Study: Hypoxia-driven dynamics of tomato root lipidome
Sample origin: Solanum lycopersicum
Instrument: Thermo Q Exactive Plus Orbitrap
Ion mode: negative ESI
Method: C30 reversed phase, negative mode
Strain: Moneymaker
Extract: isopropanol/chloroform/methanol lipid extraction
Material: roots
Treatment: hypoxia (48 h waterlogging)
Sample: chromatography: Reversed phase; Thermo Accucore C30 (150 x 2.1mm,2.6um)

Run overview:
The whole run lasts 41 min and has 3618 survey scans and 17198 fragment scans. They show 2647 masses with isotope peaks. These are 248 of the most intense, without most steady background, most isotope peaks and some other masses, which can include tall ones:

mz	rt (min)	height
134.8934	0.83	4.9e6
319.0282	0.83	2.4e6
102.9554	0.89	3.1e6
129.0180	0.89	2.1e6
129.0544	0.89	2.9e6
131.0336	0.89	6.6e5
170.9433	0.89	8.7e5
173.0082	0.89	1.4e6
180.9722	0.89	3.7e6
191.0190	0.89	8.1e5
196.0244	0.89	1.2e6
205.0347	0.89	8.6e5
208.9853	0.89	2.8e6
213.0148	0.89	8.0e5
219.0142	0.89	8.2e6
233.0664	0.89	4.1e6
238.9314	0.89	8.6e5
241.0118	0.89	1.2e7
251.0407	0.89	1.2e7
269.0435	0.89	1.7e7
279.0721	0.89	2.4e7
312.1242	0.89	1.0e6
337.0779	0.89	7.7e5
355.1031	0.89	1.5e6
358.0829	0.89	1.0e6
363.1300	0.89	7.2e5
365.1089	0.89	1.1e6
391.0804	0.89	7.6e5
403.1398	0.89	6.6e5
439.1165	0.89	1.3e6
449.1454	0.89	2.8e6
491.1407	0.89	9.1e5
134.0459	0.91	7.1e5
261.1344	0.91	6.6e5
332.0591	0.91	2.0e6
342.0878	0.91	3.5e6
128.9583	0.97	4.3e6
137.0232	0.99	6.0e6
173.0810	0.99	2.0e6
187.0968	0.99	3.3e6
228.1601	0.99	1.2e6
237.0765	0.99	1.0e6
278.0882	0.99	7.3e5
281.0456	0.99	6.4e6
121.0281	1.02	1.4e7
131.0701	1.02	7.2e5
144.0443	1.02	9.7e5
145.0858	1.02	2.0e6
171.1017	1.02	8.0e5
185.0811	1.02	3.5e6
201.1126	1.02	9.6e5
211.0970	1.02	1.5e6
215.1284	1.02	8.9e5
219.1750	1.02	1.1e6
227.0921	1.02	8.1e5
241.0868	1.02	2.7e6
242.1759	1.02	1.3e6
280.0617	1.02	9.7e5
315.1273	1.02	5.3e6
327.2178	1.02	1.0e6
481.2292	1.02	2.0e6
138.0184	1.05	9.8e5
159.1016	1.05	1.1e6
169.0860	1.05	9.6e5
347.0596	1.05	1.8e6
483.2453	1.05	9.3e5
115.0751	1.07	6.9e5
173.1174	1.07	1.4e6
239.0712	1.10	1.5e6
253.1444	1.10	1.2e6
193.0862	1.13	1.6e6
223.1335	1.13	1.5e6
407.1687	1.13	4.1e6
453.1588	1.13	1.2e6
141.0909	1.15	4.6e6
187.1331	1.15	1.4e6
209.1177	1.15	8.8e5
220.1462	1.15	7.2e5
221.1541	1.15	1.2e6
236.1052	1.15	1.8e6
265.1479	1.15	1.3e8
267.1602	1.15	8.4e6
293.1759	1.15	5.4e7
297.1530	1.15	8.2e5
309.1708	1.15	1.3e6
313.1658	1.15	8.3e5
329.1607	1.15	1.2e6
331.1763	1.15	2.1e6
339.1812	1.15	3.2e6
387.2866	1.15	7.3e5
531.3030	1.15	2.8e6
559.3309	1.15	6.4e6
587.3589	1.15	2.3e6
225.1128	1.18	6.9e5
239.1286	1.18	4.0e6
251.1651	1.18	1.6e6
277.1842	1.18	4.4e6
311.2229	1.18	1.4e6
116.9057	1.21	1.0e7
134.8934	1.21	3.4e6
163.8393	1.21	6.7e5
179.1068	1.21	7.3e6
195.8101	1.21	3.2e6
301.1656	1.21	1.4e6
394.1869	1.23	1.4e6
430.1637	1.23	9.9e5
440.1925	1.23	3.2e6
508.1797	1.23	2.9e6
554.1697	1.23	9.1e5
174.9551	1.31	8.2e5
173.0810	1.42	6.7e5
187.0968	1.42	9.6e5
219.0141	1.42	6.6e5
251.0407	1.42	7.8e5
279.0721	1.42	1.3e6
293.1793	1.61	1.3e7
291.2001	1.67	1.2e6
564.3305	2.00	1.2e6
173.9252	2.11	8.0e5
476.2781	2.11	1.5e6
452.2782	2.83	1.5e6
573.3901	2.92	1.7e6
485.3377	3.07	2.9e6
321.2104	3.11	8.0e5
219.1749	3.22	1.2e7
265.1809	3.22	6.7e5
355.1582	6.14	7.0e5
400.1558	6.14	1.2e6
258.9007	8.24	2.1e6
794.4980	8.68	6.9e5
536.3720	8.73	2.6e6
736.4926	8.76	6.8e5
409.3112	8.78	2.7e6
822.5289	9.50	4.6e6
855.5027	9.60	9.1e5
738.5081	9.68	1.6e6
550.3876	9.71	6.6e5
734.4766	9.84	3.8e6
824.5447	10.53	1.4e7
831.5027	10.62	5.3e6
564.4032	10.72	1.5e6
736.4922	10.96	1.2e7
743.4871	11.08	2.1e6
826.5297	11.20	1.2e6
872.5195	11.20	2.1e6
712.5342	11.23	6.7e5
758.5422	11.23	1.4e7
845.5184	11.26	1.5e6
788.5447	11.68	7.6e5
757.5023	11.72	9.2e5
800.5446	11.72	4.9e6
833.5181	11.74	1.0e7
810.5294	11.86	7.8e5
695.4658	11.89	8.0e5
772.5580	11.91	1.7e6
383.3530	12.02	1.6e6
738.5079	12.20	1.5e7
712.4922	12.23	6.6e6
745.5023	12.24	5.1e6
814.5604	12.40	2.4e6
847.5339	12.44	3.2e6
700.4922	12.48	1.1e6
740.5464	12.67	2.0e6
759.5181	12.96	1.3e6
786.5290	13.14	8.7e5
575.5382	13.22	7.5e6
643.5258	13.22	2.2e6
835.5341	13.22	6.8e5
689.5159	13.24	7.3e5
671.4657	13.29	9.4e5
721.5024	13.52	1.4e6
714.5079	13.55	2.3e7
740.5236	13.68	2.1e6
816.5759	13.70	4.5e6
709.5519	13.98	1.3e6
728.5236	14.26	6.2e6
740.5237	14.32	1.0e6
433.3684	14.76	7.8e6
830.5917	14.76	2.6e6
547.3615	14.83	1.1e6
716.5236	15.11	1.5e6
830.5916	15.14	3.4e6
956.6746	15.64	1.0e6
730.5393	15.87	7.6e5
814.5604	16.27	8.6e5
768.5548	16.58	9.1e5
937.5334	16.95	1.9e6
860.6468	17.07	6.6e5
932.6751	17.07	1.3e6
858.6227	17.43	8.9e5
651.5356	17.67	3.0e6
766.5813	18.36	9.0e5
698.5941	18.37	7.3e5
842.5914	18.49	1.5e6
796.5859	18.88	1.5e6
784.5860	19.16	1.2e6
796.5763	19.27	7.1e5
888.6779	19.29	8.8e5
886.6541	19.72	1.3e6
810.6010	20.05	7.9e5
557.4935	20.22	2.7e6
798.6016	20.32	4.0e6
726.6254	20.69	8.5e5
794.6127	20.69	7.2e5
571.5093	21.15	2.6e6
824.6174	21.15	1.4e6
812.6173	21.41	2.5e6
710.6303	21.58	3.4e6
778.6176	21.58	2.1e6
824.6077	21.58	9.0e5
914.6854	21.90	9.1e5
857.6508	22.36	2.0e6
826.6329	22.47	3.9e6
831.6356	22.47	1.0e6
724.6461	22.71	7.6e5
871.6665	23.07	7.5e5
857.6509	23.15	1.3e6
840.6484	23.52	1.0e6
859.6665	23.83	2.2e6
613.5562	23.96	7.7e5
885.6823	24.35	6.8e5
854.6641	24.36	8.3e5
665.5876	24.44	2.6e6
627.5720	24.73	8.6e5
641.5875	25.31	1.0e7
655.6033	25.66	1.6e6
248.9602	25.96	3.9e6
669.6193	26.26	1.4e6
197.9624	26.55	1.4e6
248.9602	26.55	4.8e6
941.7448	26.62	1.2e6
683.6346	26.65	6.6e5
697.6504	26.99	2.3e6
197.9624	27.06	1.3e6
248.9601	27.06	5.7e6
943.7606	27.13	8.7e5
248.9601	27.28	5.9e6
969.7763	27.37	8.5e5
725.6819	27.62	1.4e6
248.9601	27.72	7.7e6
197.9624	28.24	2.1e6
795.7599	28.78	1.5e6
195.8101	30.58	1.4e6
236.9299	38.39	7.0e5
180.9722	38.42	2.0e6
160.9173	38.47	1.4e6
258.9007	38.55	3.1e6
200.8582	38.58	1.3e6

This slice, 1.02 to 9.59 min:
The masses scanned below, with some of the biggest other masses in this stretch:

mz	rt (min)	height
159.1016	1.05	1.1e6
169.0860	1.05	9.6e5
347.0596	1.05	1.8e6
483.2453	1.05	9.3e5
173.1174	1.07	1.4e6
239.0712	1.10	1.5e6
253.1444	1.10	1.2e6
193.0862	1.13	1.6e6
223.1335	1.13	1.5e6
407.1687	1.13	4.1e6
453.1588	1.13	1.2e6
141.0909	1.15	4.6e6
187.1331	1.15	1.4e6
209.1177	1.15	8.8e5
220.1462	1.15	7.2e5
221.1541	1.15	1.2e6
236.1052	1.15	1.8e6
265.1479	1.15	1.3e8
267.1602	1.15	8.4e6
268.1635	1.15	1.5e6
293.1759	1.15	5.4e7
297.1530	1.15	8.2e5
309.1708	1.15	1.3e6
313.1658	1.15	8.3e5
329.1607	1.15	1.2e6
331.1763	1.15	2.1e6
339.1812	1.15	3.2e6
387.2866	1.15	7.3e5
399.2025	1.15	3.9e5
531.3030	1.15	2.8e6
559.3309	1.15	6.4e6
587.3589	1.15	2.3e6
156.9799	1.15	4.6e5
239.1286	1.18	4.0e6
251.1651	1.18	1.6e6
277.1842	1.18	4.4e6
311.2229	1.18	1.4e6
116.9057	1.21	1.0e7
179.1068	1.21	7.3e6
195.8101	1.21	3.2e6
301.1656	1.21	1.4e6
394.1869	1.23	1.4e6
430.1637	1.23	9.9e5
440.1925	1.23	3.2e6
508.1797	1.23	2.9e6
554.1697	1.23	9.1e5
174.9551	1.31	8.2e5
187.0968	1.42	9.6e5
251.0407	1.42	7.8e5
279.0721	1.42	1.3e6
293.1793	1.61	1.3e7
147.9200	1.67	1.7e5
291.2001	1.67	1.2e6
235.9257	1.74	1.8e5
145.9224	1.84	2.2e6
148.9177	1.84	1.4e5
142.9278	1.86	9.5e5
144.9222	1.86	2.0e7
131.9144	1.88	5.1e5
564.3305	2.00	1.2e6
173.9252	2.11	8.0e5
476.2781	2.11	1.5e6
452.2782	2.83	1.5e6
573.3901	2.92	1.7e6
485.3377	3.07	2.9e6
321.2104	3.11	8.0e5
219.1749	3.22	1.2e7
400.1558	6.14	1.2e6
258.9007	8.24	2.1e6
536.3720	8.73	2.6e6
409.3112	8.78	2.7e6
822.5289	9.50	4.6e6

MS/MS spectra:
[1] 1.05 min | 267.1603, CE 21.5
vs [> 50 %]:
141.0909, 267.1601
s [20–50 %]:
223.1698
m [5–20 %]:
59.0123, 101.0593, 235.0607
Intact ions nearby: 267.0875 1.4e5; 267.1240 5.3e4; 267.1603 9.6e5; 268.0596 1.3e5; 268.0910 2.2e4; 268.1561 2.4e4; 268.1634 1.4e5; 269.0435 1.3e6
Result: Ion formula probably C15H23O4-. Another ion of the same compound would help confirm this.

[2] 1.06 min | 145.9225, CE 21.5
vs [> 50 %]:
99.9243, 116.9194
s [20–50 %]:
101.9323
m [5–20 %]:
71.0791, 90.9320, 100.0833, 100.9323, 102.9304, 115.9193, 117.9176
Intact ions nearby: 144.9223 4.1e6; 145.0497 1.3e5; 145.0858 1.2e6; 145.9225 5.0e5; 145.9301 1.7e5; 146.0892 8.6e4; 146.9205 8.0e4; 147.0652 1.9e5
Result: Reads as inorganic or metal-containing ion. Estimated probability 0.80.

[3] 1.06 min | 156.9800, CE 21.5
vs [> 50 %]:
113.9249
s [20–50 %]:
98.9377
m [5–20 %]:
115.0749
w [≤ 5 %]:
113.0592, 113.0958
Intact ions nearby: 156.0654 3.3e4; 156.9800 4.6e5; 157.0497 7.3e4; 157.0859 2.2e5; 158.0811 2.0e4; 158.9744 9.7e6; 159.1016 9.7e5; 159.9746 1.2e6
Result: Reads as inorganic or metal-containing ion. Estimated probability 0.80.

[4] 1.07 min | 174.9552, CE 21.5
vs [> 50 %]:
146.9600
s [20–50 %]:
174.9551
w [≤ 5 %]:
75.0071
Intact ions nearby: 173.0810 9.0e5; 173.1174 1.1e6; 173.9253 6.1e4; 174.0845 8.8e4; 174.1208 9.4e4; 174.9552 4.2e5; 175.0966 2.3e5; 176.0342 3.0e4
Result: Reads as calcium adduct ion (CaC3H3O6-). Estimated probability 0.89.

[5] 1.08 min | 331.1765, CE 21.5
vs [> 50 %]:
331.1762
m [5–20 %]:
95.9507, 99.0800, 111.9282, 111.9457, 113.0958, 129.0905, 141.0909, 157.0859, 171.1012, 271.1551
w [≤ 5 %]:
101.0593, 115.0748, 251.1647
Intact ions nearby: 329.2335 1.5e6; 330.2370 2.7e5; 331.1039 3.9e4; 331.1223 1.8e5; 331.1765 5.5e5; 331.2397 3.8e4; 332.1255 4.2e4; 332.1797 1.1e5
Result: Ion formula probably C16H27O7-. Another ion of the same compound would help confirm this.

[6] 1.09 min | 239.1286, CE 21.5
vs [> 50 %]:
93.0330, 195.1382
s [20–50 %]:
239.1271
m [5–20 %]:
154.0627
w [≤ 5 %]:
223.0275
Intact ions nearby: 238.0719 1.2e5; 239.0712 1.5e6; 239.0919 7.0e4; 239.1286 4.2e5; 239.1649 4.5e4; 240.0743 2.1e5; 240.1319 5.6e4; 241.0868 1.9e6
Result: Ion formula probably C13H19O4-. A better scan would help confirm this. The spectrum may be mixed.

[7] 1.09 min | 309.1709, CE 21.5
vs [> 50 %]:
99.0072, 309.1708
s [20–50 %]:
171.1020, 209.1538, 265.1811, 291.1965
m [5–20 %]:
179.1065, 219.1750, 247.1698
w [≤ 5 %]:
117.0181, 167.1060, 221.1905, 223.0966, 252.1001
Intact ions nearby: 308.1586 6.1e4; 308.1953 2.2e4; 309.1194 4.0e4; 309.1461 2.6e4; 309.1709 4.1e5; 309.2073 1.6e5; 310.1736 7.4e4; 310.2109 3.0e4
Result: Likely formula C17H26O5 ([M-H]-, ion C17H25O5-).

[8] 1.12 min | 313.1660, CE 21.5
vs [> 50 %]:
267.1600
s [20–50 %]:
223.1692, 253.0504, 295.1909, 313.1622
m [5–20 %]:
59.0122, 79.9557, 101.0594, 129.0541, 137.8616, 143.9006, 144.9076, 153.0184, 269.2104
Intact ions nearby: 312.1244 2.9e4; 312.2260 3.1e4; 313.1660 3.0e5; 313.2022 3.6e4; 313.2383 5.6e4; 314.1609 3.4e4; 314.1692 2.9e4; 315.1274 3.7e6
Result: Ion formula probably C16H25O6-. Estimated probability 0.77.
Annotated peaks: 153.0184 = C7H5O4- | 223.1692 = C14H23O2- (C2H2O4 lost) | 267.1600 = C15H23O4- (CH2O2 lost) | 313.1622 = C16H25O6- (precursor)

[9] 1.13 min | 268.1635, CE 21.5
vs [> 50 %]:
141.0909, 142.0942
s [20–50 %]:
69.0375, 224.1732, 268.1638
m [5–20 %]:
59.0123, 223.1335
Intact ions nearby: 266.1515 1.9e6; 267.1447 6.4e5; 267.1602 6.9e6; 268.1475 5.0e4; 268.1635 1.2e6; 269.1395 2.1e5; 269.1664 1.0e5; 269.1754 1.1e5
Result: Ion formula C15H23O4-; adduct and structure open. The selected precursor is its M+1 isotope peak.

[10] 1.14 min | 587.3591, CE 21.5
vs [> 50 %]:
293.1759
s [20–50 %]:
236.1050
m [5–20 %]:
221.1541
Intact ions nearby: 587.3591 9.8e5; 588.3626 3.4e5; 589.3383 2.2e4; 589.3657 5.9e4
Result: Ion formula probably C34H51O8-. Estimated probability 0.77.
Annotated peaks: 221.1541 = C14H21O2- | 236.1050 = C13H16O4-• | 293.1759 = C17H25O4-

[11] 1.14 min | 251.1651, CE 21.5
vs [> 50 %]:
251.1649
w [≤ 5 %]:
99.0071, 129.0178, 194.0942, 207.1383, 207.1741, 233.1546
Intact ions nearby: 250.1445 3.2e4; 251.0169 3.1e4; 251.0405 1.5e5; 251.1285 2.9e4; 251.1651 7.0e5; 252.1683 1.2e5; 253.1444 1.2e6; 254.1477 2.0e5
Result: Ion formula C15H23O3-; adduct and structure open.

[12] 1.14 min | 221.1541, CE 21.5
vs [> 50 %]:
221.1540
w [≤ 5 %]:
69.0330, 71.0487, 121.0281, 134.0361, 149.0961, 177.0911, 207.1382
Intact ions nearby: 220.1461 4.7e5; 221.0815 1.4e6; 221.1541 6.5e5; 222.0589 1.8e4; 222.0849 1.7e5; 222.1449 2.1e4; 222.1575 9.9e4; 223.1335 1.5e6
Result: Appears at about the same time as scan 10, whose fragments include this mass, so it may be a piece broken off in the ion source. Without that clue: Ion formula probably C14H21O2-. A better scan would help confirm this. The spectrum may be mixed.

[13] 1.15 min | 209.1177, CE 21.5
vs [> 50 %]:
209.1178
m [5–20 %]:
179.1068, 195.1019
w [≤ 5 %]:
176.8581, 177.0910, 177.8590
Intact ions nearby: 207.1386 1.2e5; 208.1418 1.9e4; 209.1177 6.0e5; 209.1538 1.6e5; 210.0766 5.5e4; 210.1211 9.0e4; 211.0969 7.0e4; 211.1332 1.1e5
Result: Ion formula C12H17O3-; adduct and structure open. Possibly formed in the source. Estimated probability 0.91.
Annotated peaks: 177.0910 = C11H13O2- (CH4O lost) | 179.1068 = C11H15O2- (CH2O lost) | 195.1019 = C11H15O3- (CH2 lost) | 209.1178 = C12H17O3- (precursor)

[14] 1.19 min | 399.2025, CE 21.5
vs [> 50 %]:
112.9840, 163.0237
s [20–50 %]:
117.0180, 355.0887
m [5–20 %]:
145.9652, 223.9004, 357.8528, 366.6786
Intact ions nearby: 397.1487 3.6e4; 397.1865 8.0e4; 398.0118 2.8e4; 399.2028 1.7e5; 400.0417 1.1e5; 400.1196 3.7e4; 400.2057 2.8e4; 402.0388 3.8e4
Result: Ion formula probably C20H31O8-. Another ion of the same compound would help confirm this.

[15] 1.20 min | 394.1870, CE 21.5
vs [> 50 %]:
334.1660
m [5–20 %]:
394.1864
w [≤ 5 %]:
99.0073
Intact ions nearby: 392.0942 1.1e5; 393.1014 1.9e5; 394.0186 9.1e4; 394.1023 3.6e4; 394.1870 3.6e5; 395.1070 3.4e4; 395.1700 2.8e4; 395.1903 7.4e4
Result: Ion formula probably C20H28NO7-. Estimated probability 0.78.
Annotated peaks: 334.1660 = C18H24NO5- (C2H4O2 lost) | 394.1864 = C20H28NO7- (precursor)

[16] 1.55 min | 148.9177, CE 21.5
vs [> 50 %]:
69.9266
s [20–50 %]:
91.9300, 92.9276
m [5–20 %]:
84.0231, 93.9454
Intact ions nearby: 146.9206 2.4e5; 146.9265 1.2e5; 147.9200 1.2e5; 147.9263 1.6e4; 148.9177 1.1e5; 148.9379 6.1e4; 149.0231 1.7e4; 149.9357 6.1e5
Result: Reads as inorganic or metal-containing ion. Estimated probability 0.80.

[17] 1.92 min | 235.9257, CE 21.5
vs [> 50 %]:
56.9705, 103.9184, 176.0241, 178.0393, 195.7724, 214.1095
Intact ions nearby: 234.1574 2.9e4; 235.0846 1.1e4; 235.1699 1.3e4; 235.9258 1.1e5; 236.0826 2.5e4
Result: Reads as inorganic or metal-containing ion. A better scan would help confirm this. Estimated probability 0.78.

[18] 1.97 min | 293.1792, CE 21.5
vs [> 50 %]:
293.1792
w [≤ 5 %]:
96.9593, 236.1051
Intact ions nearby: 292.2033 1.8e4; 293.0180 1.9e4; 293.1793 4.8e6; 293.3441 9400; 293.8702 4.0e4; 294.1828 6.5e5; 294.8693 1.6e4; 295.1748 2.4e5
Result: Likely formula C14H30O4S ([M-H]-, ion C14H29O4S-). Estimated probability 0.98.
Annotated peaks: 96.9593 = HO4S- | 293.1792 = C14H29O4S- (precursor)

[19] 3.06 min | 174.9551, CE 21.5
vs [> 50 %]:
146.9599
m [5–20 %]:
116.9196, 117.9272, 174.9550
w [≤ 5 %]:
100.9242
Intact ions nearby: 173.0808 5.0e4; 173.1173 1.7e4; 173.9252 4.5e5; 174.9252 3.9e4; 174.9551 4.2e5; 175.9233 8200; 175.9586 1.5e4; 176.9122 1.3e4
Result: Reads as inorganic or metal-containing ion. Estimated probability 0.80.

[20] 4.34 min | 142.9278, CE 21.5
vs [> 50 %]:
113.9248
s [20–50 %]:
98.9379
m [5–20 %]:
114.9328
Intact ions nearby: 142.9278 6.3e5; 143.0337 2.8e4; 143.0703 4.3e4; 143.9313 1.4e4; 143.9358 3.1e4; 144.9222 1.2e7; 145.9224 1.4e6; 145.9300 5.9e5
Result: Reads as inorganic or metal-containing ion. A better scan would help confirm this. Estimated probability 0.78.

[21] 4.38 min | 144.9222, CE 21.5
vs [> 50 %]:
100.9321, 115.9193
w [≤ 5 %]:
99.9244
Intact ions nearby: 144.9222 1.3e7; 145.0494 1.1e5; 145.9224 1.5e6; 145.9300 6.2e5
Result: Reads as inorganic or metal-containing ion. Estimated probability 0.80.

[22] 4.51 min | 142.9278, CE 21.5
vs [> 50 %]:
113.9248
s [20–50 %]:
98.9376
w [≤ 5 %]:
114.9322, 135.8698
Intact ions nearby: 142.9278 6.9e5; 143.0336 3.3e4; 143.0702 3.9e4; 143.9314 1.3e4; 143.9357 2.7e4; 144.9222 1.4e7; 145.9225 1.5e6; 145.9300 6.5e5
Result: Reads as inorganic or metal-containing ion. A better scan would help confirm this. Estimated probability 0.78.

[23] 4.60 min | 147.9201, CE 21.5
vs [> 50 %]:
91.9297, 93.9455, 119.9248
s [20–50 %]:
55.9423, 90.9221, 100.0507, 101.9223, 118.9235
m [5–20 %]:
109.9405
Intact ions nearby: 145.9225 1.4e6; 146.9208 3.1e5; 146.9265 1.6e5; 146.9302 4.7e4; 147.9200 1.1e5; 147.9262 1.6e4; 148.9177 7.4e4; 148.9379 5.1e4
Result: Reads as inorganic or metal-containing ion. Estimated probability 0.80.

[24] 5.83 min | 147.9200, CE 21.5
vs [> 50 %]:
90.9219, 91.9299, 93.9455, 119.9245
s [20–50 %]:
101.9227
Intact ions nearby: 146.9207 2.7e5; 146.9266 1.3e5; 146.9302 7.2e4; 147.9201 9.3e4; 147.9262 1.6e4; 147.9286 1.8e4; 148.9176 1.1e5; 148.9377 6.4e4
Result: Reads as inorganic or metal-containing ion. Estimated probability 0.65.

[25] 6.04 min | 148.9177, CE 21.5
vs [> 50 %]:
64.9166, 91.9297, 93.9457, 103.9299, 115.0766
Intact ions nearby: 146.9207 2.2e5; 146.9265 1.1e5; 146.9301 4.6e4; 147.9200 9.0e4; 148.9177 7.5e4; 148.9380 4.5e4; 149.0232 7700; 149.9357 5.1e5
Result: Reads as inorganic or metal-containing ion. Estimated probability 0.65.

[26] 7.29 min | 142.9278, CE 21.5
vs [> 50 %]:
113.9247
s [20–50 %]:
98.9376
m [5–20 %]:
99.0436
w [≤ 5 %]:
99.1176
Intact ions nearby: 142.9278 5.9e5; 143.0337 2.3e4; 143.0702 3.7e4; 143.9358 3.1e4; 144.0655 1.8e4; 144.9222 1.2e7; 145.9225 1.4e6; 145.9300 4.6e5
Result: Reads as inorganic or metal-containing ion. Estimated probability 0.80.

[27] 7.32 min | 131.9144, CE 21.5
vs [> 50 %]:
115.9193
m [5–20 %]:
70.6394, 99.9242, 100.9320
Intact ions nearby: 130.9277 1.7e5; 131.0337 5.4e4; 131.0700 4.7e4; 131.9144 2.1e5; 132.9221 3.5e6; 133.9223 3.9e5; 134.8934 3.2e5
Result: Reads as inorganic or metal-containing ion. A better scan would help confirm this. Estimated probability 0.78.

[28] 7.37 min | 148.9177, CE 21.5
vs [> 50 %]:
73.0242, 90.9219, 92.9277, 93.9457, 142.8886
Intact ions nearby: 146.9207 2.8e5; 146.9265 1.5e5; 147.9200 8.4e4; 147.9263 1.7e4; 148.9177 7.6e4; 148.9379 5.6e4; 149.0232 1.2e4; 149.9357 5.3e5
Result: Reads as inorganic or metal-containing ion. Estimated probability 0.65.

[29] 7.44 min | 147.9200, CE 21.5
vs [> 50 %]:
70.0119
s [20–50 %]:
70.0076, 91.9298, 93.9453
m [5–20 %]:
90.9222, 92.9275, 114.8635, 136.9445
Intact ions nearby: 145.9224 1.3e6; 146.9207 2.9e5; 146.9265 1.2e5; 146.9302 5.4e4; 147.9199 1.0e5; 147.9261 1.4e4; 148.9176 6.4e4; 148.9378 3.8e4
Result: Reads as inorganic or metal-containing ion. A better scan would help confirm this. Estimated probability 0.78.

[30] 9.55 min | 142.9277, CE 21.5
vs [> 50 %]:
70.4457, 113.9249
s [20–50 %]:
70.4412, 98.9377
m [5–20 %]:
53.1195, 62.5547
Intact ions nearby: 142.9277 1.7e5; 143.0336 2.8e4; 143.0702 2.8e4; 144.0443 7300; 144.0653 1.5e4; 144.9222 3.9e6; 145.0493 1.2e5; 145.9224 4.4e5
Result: Reads as inorganic or metal-containing ion. A better scan would help confirm this. Estimated probability 0.78.

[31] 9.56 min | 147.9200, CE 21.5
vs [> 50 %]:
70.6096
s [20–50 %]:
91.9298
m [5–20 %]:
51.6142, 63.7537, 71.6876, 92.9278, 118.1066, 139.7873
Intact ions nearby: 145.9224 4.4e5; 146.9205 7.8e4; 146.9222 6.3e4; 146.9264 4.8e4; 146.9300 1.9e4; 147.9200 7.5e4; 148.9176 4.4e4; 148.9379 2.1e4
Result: Reads as inorganic or metal-containing ion. A better scan would help confirm this. Estimated probability 0.78.

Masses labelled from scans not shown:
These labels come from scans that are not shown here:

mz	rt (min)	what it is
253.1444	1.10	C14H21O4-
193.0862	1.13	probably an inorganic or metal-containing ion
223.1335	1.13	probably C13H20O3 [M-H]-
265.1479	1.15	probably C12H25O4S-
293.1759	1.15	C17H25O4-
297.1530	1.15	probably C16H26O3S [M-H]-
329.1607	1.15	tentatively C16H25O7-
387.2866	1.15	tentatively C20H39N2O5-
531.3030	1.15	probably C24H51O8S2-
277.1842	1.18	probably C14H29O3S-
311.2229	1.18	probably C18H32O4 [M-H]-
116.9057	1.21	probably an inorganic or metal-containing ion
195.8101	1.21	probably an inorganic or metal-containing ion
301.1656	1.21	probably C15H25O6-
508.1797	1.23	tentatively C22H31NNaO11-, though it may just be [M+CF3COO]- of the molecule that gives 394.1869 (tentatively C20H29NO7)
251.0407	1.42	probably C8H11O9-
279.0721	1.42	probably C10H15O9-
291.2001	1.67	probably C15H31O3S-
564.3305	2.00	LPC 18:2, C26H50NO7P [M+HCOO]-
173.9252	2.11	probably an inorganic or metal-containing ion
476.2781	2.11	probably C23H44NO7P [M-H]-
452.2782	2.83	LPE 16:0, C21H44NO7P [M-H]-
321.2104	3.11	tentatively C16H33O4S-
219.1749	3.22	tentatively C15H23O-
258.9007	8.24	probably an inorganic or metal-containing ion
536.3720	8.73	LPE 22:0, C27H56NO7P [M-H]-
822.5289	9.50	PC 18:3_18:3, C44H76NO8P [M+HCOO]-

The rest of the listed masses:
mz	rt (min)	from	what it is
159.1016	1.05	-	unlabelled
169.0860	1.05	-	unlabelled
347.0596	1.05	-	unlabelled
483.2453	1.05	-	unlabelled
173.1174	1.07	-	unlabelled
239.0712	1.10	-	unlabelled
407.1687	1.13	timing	probably [M-H+HCOONa]- of the molecule that gives 399.2025 (tentatively C18H28O6)
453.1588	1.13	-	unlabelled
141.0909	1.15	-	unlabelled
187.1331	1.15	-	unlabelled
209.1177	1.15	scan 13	probably C12H17O3-
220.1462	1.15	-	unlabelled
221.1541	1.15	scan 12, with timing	C14H21O2-, probably an in-source fragment of the molecule that gives 587.3589 (tentatively C34H51O8-)
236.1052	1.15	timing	probably an in-source fragment of the molecule that gives 587.3589 (tentatively C34H51O8-)
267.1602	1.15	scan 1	tentatively C15H23O4-
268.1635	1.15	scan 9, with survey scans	probably an isotope peak of 267.1602
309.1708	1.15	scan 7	probably C17H26O5 [M-H]-
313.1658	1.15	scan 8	tentatively C16H25O6-
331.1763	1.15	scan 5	tentatively C16H27O7-
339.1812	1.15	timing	probably [M-H]- of the molecule that gives 399.2025 (tentatively C18H28O6)
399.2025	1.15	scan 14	tentatively C20H31O8-, which with 339.1812 and 407.1687 fits [M+CH3COO]- of C18H28O6
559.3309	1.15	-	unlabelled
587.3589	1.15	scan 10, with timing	probably [2M-H]- of the molecule that gives 293.1759 (C17H26O4)
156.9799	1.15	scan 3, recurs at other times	probably an inorganic or metal-containing ion (perhaps background, or a peak's tail)
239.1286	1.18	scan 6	tentatively C13H19O4- (the spectrum may be mixed)
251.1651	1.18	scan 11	probably C15H23O3-
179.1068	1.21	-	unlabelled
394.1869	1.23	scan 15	tentatively C20H28NO7-, which with 440.1925 and 430.1637 fits [M-H]- of C20H29NO7
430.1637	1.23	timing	probably [M+Cl]- of the molecule that gives 394.1869 (tentatively C20H29NO7)
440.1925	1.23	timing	probably [M+HCOO]- of the molecule that gives 394.1869 (tentatively C20H29NO7)
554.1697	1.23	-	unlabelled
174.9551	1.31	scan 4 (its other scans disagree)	probably a calcium adduct ion
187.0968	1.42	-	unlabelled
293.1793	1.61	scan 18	probably C14H30O4S [M-H]-
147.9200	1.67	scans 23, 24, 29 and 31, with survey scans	probably an isotope peak of 144.9222
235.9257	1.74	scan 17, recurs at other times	probably an inorganic or metal-containing ion (perhaps background, or a peak's tail)
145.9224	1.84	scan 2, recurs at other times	probably an inorganic or metal-containing ion (perhaps background, or a peak's tail)
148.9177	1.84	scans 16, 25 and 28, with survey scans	probably an isotope peak of 146.9223
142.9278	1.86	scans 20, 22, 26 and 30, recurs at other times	probably an inorganic or metal-containing ion (perhaps background, or a peak's tail)
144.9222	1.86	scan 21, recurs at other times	probably an inorganic or metal-containing ion (perhaps background, or a peak's tail)
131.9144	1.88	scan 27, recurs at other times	probably an inorganic or metal-containing ion (perhaps background, or a peak's tail)
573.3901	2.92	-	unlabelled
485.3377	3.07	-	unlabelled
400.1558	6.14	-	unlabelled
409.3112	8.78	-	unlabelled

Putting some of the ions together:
- At 1.15 min, 3 masses probably come from one molecule, C18H28O6: 399.2025 [M+CH3COO]-, 339.1812 [M-H]- and 407.1687 [M-H+HCOONa]-.
- At 1.15 min, 2 masses probably come from one molecule, C17H26O4: 293.1759 [M-H]- and 587.3589 [2M-H]-.
- At 1.23 min, 3 masses probably come from one molecule, C20H29NO7: 394.1869 [M-H]-, 440.1925 [M+HCOO]- and 430.1637 [M+Cl]-.